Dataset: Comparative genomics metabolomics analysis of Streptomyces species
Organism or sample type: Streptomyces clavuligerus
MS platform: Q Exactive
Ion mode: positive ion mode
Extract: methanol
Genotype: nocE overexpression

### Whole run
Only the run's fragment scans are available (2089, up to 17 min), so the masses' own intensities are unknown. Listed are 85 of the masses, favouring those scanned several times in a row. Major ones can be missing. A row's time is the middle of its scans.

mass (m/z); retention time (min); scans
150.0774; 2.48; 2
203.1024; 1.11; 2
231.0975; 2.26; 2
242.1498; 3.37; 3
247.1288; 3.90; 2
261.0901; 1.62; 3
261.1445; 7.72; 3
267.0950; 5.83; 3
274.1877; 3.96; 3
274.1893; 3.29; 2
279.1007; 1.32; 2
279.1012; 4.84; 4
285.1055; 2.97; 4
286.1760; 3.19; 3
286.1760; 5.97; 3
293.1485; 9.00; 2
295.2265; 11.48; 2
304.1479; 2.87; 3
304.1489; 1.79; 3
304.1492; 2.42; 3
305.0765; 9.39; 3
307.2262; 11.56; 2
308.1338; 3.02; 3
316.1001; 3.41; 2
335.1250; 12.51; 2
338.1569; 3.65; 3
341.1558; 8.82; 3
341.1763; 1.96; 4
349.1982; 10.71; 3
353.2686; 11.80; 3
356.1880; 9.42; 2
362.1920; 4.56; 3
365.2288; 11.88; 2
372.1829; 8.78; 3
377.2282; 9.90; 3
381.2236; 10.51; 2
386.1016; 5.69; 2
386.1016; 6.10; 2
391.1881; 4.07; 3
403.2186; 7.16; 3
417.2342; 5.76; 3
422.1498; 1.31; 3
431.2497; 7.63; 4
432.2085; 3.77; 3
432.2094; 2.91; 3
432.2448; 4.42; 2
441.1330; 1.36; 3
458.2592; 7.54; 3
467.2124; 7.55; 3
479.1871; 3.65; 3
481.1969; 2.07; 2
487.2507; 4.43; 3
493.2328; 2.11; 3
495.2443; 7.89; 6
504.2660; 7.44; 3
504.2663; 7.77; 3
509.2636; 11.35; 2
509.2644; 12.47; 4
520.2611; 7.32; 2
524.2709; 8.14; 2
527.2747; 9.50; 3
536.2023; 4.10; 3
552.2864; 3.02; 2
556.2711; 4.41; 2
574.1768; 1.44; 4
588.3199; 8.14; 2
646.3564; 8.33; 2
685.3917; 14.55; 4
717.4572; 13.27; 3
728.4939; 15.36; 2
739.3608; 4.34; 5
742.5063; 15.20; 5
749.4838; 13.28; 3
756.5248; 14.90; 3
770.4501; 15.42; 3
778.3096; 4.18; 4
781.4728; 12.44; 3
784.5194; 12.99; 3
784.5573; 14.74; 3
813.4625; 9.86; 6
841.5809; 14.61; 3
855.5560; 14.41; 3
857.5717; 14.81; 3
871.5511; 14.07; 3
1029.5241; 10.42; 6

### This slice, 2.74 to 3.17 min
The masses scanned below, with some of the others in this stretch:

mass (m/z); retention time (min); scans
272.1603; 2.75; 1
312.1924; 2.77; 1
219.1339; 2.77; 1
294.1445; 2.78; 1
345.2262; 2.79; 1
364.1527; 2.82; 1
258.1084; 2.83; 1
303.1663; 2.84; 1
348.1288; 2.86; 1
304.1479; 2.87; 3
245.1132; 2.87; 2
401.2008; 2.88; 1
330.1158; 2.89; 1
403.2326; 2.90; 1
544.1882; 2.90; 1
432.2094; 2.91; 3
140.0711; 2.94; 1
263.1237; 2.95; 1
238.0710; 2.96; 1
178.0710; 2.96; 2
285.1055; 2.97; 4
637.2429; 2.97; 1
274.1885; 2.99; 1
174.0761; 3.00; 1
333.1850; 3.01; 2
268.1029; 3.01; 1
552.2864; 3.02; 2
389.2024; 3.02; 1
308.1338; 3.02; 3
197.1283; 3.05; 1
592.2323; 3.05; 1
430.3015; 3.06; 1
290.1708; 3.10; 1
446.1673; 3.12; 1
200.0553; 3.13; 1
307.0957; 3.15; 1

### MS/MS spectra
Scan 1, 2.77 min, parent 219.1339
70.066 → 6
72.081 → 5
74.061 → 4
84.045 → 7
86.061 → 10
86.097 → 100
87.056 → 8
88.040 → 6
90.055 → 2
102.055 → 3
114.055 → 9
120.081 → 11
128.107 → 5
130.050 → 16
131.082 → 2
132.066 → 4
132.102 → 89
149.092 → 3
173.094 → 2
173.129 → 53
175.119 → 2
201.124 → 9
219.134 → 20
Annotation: Formula C9H18N2O4, ion [M+H]+. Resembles Serylleucine (CC(C)CC(NC(=O)C(N)CO)C(=O)O) but not peak for peak; possibly an isomer.
Peak formulas, by exact mass: 219.134 C9H19N2O4+ (precursor); 201.124 C9H17N2O3+; 173.129 C8H17N2O2+; 132.102 C6H14NO2+; 87.056 C3H7N2O+; 86.097 C5H12N+

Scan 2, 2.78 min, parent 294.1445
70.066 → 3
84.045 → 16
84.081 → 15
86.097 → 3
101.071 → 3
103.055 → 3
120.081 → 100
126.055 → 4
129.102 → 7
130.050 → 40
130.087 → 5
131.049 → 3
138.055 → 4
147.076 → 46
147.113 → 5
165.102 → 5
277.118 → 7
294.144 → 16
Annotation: [M+H]+ of Phe-Gln (C14H19N3O4); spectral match. NC(=O)CCC(NC(=O)C(N)Cc1ccccc1)C(=O)O.
Peak formulas, by exact mass: 294.144 C14H20N3O4+ (precursor); 277.118 C14H17N2O4+; 165.102 C9H13N2O+ (piece *NC(=O)C(N)Cc1ccccc1); 147.113 C6H15N2O2+; 147.076 C5H11N2O3+ (piece *NC(CCC(N)=O)C(=O)O); 138.055 C7H8NO2+; 131.049 C9H7O+; 130.087 C6H12NO2+; 130.050 C5H8NO3+ (piece *C(CCC(N)=O)C(=O)O); 129.102 C6H13N2O+; 126.055 C6H8NO2+; 120.081 C8H10N+ phenylalanine immonium; 101.071 C4H9N2O+; 86.097 C5H12N+; 84.081 C5H10N+; 84.045 C4H6NO+

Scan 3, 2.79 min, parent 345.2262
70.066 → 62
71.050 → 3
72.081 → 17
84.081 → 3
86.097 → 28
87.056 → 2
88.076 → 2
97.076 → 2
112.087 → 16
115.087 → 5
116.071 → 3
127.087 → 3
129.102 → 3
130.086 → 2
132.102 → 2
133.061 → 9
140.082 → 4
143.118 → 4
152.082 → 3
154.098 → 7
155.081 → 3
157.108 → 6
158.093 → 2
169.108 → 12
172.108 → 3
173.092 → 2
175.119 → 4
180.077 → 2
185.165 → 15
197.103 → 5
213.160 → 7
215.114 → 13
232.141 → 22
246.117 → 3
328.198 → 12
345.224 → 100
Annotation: Likely formula C14H28N6O4 ([M+H]+, ion C14H29N6O4+). Confidence 0.71.
Peak formulas, by exact mass: 345.224 C14H29N6O4+ (precursor); 328.198 C14H26N5O4+; 232.141 C8H18N5O3+; 215.114 C8H15N4O3+; 213.160 C11H21N2O2+; 197.103 C8H13N4O2+; 185.165 C10H21N2O+; 175.119 C6H15N4O2+; 172.108 C7H14N3O2+; 169.108 C7H13N4O+; 157.108 C6H13N4O+; 155.081 C7H11N2O2+; 154.098 C7H12N3O+; 152.082 C7H10N3O+; 143.118 C7H15N2O+; 140.082 C6H10N3O+; 133.061 C4H9N2O3+; 129.102 C6H13N2O+; 127.087 C6H11N2O+; 116.071 C5H10NO2+; 115.087 C5H11N2O+; 112.087 C5H10N3+; 86.097 C5H12N+; 84.081 C5H10N+; 72.081 C4H10N+; 71.050 C4H7O+; 70.066 C4H8N+

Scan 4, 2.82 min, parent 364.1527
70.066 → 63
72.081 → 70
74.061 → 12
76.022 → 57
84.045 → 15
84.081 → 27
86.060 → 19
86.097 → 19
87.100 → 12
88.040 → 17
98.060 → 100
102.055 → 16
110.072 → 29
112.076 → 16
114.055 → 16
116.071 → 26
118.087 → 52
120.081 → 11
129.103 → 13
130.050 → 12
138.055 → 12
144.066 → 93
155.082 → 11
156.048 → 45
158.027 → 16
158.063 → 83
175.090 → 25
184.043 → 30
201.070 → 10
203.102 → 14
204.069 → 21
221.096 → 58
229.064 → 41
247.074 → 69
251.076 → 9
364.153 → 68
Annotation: [M+H]+ of C14H25N3O6S; a weak lead is Acv tripeptide, CC(C)C(NC(=O)C(CS)NC(=O)CCCC(N)C(=O)O)C(=O)O or something close to it. Confidence 0.52. Class: Carboxylic acids and derivatives.
Possible structures for C14H25N3O6S [M+H]+ (probability): Acv tripeptide, CC(C)C(NC(=O)C(CS)NC(=O)CCCC(N)C(=O)O)C(=O)O, p=0.37; something else, p=0.63
Peak formulas, by exact mass: 364.153 C14H26N3O6S+ (precursor); 247.074 C9H15N2O4S+; 229.064 C9H13N2O3S+; 221.096 C8H17N2O3S+; 204.069 C8H14NO3S+; 203.102 C8H15N2O4+; 201.070 C8H13N2O2S+; 184.043 C8H10NO2S+; 175.090 C7H15N2OS+; 158.063 C7H12NOS+; 158.027 C6H8NO2S+; 156.048 C7H10NOS+; 155.082 C7H11N2O2+; 144.066 C6H10NO3+; 138.055 C7H8NO2+; 130.050 C5H8NO3+; 129.103 C6H13N2O+; 120.081 C8H10N+; 118.087 C5H12NO2+; 116.071 C5H10NO2+; 114.055 C5H8NO2+; 112.076 C6H10NO+; 110.072 C5H8N3+; 102.055 C4H8NO2+; 98.060 C5H8NO+; 88.040 C3H6NO2+; 86.097 C5H12N+; 86.060 C4H8NO+; 84.081 C5H10N+; 84.045 C4H6NO+; 76.022 C2H6NS+; 74.061 C3H8NO+; 72.081 C4H10N+; 70.066 C4H8N+

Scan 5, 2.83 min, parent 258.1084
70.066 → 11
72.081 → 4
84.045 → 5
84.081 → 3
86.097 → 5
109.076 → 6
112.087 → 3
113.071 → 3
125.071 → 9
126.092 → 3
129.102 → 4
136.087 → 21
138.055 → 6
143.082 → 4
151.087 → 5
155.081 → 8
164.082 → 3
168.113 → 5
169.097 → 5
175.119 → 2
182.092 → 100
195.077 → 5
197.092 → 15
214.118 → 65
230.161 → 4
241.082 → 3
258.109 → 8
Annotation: Likely formula C10H15N3O5 ([M+H]+, ion C10H16N3O5+). Confidence 0.72.
Peak formulas, by exact mass: 258.109 C10H16N3O5+ (precursor); 214.118 C9H16N3O3+; 197.092 C9H13N2O3+; 195.077 C9H11N2O3+; 182.092 C8H12N3O2+; 169.097 C8H13N2O2+; 168.113 C8H14N3O+; 155.081 C7H11N2O2+; 151.087 C8H11N2O+; 143.082 C6H11N2O2+; 138.055 C7H8NO2+; 136.087 C7H10N3+; 125.071 C6H9N2O+; 109.076 C6H9N2+; 86.097 C5H12N+; 84.045 C4H6NO+; 72.081 C4H10N+; 70.066 C4H8N+

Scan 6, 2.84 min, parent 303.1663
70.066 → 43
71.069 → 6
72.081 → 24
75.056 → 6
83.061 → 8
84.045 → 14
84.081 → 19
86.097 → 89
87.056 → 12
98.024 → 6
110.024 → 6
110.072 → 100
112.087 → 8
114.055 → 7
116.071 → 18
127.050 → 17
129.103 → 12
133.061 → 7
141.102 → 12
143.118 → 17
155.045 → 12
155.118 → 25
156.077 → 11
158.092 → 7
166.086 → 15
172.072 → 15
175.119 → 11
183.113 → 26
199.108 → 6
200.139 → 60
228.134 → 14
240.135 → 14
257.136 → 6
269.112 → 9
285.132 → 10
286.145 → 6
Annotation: Likely formula C12H22N4O5 ([M+H]+, ion C12H23N4O5+). Confidence 0.95.
Peak formulas, by exact mass: 285.132 C12H19N3O5+•; 240.135 C11H18N3O3+; 228.134 C10H18N3O3+; 200.139 C9H18N3O2+; 199.108 C9H15N2O3+; 183.113 C9H15N2O2+; 175.119 C6H15N4O2+; 172.072 C6H10N3O3+; 166.086 C9H12NO2+; 158.092 C6H12N3O2+; 156.077 C6H10N3O2+; 155.118 C8H15N2O+; 155.045 C6H7N2O3+; 143.118 C7H15N2O+; 141.102 C7H13N2O+; 133.061 C4H9N2O3+; 129.103 C6H13N2O+; 127.050 C5H7N2O2+; 116.071 C5H10NO2+; 114.055 C5H8NO2+; 112.087 C5H10N3+; 110.072 C5H8N3+; 110.024 C5H4NO2+; 98.024 C4H4NO2+; 87.056 C3H7N2O+; 86.097 C5H12N+; 84.081 C5H10N+; 84.045 C4H6NO+; 83.061 C4H7N2+; 75.056 C2H7N2O+; 72.081 C4H10N+; 70.066 C4H8N+

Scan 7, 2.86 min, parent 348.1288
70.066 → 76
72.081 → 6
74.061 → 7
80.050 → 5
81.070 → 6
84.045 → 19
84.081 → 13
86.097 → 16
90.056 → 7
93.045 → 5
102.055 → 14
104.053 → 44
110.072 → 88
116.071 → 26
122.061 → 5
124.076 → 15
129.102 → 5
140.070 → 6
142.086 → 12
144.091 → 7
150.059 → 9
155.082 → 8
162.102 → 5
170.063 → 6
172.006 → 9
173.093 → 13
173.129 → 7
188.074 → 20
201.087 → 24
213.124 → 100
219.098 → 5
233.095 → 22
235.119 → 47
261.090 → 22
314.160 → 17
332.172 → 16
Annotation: Best ion formula, uncertain: C14H22NO9+. This ion alone may not settle the call.

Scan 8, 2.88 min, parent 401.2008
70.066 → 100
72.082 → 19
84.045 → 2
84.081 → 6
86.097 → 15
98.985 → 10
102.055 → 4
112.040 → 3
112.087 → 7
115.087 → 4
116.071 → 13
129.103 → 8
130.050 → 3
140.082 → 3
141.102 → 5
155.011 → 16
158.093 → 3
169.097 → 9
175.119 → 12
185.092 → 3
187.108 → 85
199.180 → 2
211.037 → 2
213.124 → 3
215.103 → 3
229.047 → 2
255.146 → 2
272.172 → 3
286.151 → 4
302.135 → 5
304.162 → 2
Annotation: Likely formula C17H28N4O7 ([M+H]+, ion C17H29N4O7+). Confidence 0.93. Class: Polypeptides.
Possible structures for C17H28N4O7 [M+H]+ (probability): CC(NC(=O)C1CCCN1C(=O)C(CC(=O)O)NC(=O)C(N)C(C)C)C(=O)O (in silico), p=0.16; something else, p=0.84
Peak formulas, by exact mass: 302.135 C12H20N3O6+; 187.108 C8H15N2O3+; 175.119 C6H15N4O2+; 169.097 C8H13N2O2+; 141.102 C7H13N2O+; 129.103 C6H13N2O+; 116.071 C5H10NO2+; 112.087 C5H10N3+; 86.097 C5H12N+; 84.081 C5H10N+; 72.082 C4H10N+; 70.066 C4H8N+

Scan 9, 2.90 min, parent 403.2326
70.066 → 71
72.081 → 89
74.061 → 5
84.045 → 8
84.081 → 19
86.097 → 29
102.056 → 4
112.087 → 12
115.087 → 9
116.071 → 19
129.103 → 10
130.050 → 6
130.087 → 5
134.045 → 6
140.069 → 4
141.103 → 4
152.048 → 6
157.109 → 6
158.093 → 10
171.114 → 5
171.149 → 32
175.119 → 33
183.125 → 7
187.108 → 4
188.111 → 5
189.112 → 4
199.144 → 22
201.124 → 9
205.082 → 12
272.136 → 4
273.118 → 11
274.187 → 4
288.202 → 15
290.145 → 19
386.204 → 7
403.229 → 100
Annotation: By mass alone: 171.149 C9H19N2O+, 171.114 C8H15N2O2+, 158.093 C6H12N3O2+, 157.109 C6H13N4O+, 130.087 C6H12NO2+, 130.050 C5H8NO3+, 129.103 C6H13N2O+, 116.071 C5H10NO2+, 115.087 C5H11N2O+, 112.087 C5H10N3+, 86.097 C5H12N+, 84.081 C5H10N+, 84.045 C4H6NO+, 72.081 C4H10N+, 70.066 C4H8N+. Tentative formulas, best first: C21H31N4O4+, score 0.15.

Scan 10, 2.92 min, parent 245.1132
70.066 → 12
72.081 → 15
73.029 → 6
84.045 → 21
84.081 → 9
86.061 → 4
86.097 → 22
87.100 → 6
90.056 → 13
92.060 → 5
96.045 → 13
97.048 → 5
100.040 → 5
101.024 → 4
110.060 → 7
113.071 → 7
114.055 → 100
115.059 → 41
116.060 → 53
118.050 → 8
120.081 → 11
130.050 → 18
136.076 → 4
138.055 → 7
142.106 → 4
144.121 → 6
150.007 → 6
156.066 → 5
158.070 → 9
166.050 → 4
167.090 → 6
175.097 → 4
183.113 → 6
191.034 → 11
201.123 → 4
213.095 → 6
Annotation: Likely formula C10H16N2O5 ([M+H]+, ion C10H17N2O5+). Confidence 0.81.
Peak formulas, by exact mass: 183.113 C9H15N2O2+; 175.097 C8H15O4+; 156.066 C7H10NO3+; 138.055 C7H8NO2+; 130.050 C5H8NO3+; 120.081 C8H10N+; 118.050 C4H8NO3+; 114.055 C5H8NO2+; 113.071 C5H9N2O+; 110.060 C6H8NO+; 101.024 C4H5O3+; 100.040 C4H6NO2+; 96.045 C5H6NO+; 90.056 C3H8NO2+; 86.097 C5H12N+; 84.081 C5H10N+; 84.045 C4H6NO+; 73.029 C3H5O2+; 72.081 C4H10N+; 70.066 C4H8N+

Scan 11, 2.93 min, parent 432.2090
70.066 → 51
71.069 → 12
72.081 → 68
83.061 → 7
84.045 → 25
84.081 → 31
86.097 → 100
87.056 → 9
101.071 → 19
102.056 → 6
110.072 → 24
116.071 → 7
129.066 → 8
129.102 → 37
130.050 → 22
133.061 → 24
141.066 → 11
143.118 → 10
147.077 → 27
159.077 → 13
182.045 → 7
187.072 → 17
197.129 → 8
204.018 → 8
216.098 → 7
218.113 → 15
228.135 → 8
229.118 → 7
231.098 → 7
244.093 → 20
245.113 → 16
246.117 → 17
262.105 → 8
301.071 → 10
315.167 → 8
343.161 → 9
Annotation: By mass alone: 159.077 C6H11N2O3+, 147.077 C5H11N2O3+, 143.118 C7H15N2O+, 141.066 C6H9N2O2+, 130.050 C5H8NO3+, 129.102 C6H13N2O+, 129.066 C5H9N2O2+, 116.071 C5H10NO2+, 110.072 C5H8N3+, 102.056 C4H8NO2+, 101.071 C4H9N2O+, 87.056 C3H7N2O+, 86.097 C5H12N+, 84.081 C5H10N+, 84.045 C4H6NO+, 83.061 C4H7N2+, 72.081 C4H10N+.

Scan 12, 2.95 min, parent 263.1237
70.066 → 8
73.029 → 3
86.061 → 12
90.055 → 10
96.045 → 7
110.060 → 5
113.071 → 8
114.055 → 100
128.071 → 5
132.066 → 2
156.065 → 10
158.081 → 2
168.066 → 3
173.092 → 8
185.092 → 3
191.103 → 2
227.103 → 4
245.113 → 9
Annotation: Composition C10H19N2O6+; not identified further. Confidence 1.00.
Peak formulas, by exact mass: 245.113 C10H17N2O5+; 227.103 C10H15N2O4+; 173.092 C7H13N2O3+; 156.065 C7H10NO3+; 128.071 C6H10NO2+; 114.055 C5H8NO2+; 113.071 C5H9N2O+; 110.060 C6H8NO+; 96.045 C5H6NO+; 90.055 C3H8NO2+; 86.061 C4H8NO+; 70.066 C4H8N+

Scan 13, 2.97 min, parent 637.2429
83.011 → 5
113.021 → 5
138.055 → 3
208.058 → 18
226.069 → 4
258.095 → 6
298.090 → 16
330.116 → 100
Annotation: Composition C24H42N2NaO16+; not identified further. Confidence 0.96.
Peak formulas, by exact mass: 330.116 C12H21NNaO8+; 298.090 C11H17NNaO7+; 258.095 C9H17NNaO6+; 208.058 C8H11NNaO4+; 113.021 C3H6NaO3+; 83.011 C2H4NaO2+

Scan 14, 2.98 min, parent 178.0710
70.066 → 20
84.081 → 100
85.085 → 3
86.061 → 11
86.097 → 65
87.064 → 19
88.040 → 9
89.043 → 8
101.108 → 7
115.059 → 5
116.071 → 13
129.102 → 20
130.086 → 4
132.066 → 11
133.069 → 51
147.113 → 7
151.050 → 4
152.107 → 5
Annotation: Likely formula C6H11NO5 ([M+H]+, ion C6H12NO5+). Confidence 0.94.
Peak formulas, by exact mass: 132.066 C5H10NO3+; 116.071 C5H10NO2+; 88.040 C3H6NO2+; 86.061 C4H8NO+; 70.066 C4H8N+

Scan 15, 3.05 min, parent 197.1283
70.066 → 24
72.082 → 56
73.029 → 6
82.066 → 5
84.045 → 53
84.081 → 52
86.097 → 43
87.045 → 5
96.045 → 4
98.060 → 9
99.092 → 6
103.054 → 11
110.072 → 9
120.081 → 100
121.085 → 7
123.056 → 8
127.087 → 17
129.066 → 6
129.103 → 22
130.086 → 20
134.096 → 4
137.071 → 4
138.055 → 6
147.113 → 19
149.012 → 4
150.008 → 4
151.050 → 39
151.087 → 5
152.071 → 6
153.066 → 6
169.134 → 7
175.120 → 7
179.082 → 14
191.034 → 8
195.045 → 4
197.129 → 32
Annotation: Composition C10H17N2O2+; not identified further. Confidence 0.99.
Peak formulas, by exact mass: 197.129 C10H17N2O2+ (precursor); 169.134 C9H17N2O+; 153.066 C7H9N2O2+; 152.071 C8H10NO2+; 151.087 C8H11N2O+; 147.113 C6H15N2O2+; 138.055 C7H8NO2+; 137.071 C7H9N2O+; 134.096 C9H12N+; 130.086 C6H12NO2+; 129.103 C6H13N2O+; 129.066 C5H9N2O2+; 127.087 C6H11N2O+; 123.056 C6H7N2O+; 120.081 C8H10N+; 103.054 C8H7+; 99.092 C5H11N2+; 98.060 C5H8NO+; 96.045 C5H6NO+; 87.045 C4H7O2+; 86.097 C5H12N+; 84.081 C5H10N+; 84.045 C4H6NO+; 82.066 C5H8N+; 73.029 C3H5O2+; 72.082 C4H10N+; 70.066 C4H8N+

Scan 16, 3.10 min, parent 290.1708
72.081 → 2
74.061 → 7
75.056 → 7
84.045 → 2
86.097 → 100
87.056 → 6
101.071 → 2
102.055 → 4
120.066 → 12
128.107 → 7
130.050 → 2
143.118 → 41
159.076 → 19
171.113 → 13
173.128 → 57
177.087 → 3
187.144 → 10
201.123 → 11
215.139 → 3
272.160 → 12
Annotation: Composition C12H24N3O5+; not identified further. Confidence 1.00.
Peak formulas, by exact mass: 272.160 C12H22N3O4+; 201.123 C9H17N2O3+; 187.144 C9H19N2O2+; 173.128 C8H17N2O2+; 171.113 C8H15N2O2+; 159.076 C6H11N2O3+; 143.118 C7H15N2O+; 128.107 C7H14NO+; 120.066 C4H10NO3+; 87.056 C3H7N2O+; 86.097 C5H12N+; 75.056 C2H7N2O+; 74.061 C3H8NO+

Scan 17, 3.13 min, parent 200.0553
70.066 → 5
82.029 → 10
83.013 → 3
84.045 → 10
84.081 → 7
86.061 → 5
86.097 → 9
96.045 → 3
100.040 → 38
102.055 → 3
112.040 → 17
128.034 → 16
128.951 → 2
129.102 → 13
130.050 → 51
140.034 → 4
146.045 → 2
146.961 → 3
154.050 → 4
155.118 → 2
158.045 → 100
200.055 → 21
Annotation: Composition C8H10NO5+; not identified further. Confidence 1.00.
Possible structures (probability): Clavulanic acid, O=C(O)C1C(=CCO)OC2CC(=O)N21 as [M+H]+, p=0.13; 2-(2-oxopropanoylamino)pentanedioic acid, CC(=O)C(=O)NC(CCC(=O)O)C(=O)O as [M+H-H2O]+, p=0.11; CC(=O)NC1=CC(C(O)C=O)OC1=O as [M+H]+, p=0.04; something else, p=0.72
Peak formulas, by exact mass: 200.055 C8H10NO5+ (precursor); 158.045 C6H8NO4+; 130.050 C5H8NO3+; 128.034 C5H6NO3+; 112.040 C5H6NO2+; 100.040 C4H6NO2+; 86.061 C4H8NO+; 84.081 C5H10N+; 84.045 C4H6NO+; 82.029 C4H4NO+; 70.066 C4H8N+

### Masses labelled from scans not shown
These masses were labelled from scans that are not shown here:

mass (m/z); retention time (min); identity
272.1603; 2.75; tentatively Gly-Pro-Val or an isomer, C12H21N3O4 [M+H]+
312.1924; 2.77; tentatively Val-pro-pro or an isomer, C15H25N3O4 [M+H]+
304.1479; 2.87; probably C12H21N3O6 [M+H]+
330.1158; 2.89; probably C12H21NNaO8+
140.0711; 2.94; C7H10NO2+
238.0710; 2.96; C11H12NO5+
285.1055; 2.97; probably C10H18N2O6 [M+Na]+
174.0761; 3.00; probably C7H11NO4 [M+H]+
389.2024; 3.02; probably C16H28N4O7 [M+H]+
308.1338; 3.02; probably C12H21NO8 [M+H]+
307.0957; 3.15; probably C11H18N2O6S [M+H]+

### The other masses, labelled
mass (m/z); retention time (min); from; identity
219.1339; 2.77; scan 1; tentatively Serylleucine or an isomer, C9H18N2O4 [M+H]+
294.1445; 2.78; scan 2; putatively Phe-Gln, C14H19N3O4 [M+H]+
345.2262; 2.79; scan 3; probably C14H28N6O4 [M+H]+
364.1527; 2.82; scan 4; tentatively Acv tripeptide or an isomer, C14H25N3O6S [M+H]+
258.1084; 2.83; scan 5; probably C10H15N3O5 [M+H]+
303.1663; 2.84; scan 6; probably C12H22N4O5 [M+H]+
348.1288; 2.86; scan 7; tentatively C14H22NO9+
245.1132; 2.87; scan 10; probably C10H16N2O5 [M+H]+
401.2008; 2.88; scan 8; probably C17H28N4O7 [M+H]+
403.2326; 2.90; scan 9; unlabelled
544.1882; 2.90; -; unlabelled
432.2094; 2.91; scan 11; unlabelled
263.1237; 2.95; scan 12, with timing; probably [M+H]+ of the molecule that gives 285.1055 (C10H18N2O6)
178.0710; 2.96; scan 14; probably C6H11NO5 [M+H]+
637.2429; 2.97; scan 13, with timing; probably [2M+Na]+ of the molecule that gives 308.1338 (C12H21NO8)
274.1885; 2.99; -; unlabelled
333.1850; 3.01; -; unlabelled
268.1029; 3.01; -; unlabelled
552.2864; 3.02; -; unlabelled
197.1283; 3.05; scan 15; C10H17N2O2+
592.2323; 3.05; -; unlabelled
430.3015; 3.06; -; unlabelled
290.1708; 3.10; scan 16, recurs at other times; C12H24N3O5+ (perhaps background, or a peak's tail)
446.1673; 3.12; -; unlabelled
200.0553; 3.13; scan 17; C8H10NO5+

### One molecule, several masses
- At 2.97 min, 2 masses probably come from one molecule, C10H18N2O6: 285.1055 [M+Na]+ and 263.1237 [M+H]+.
- At 3.02 min, 2 masses probably come from one molecule, C12H21NO8: 308.1338 [M+H]+ and 637.2429 [2M+Na]+.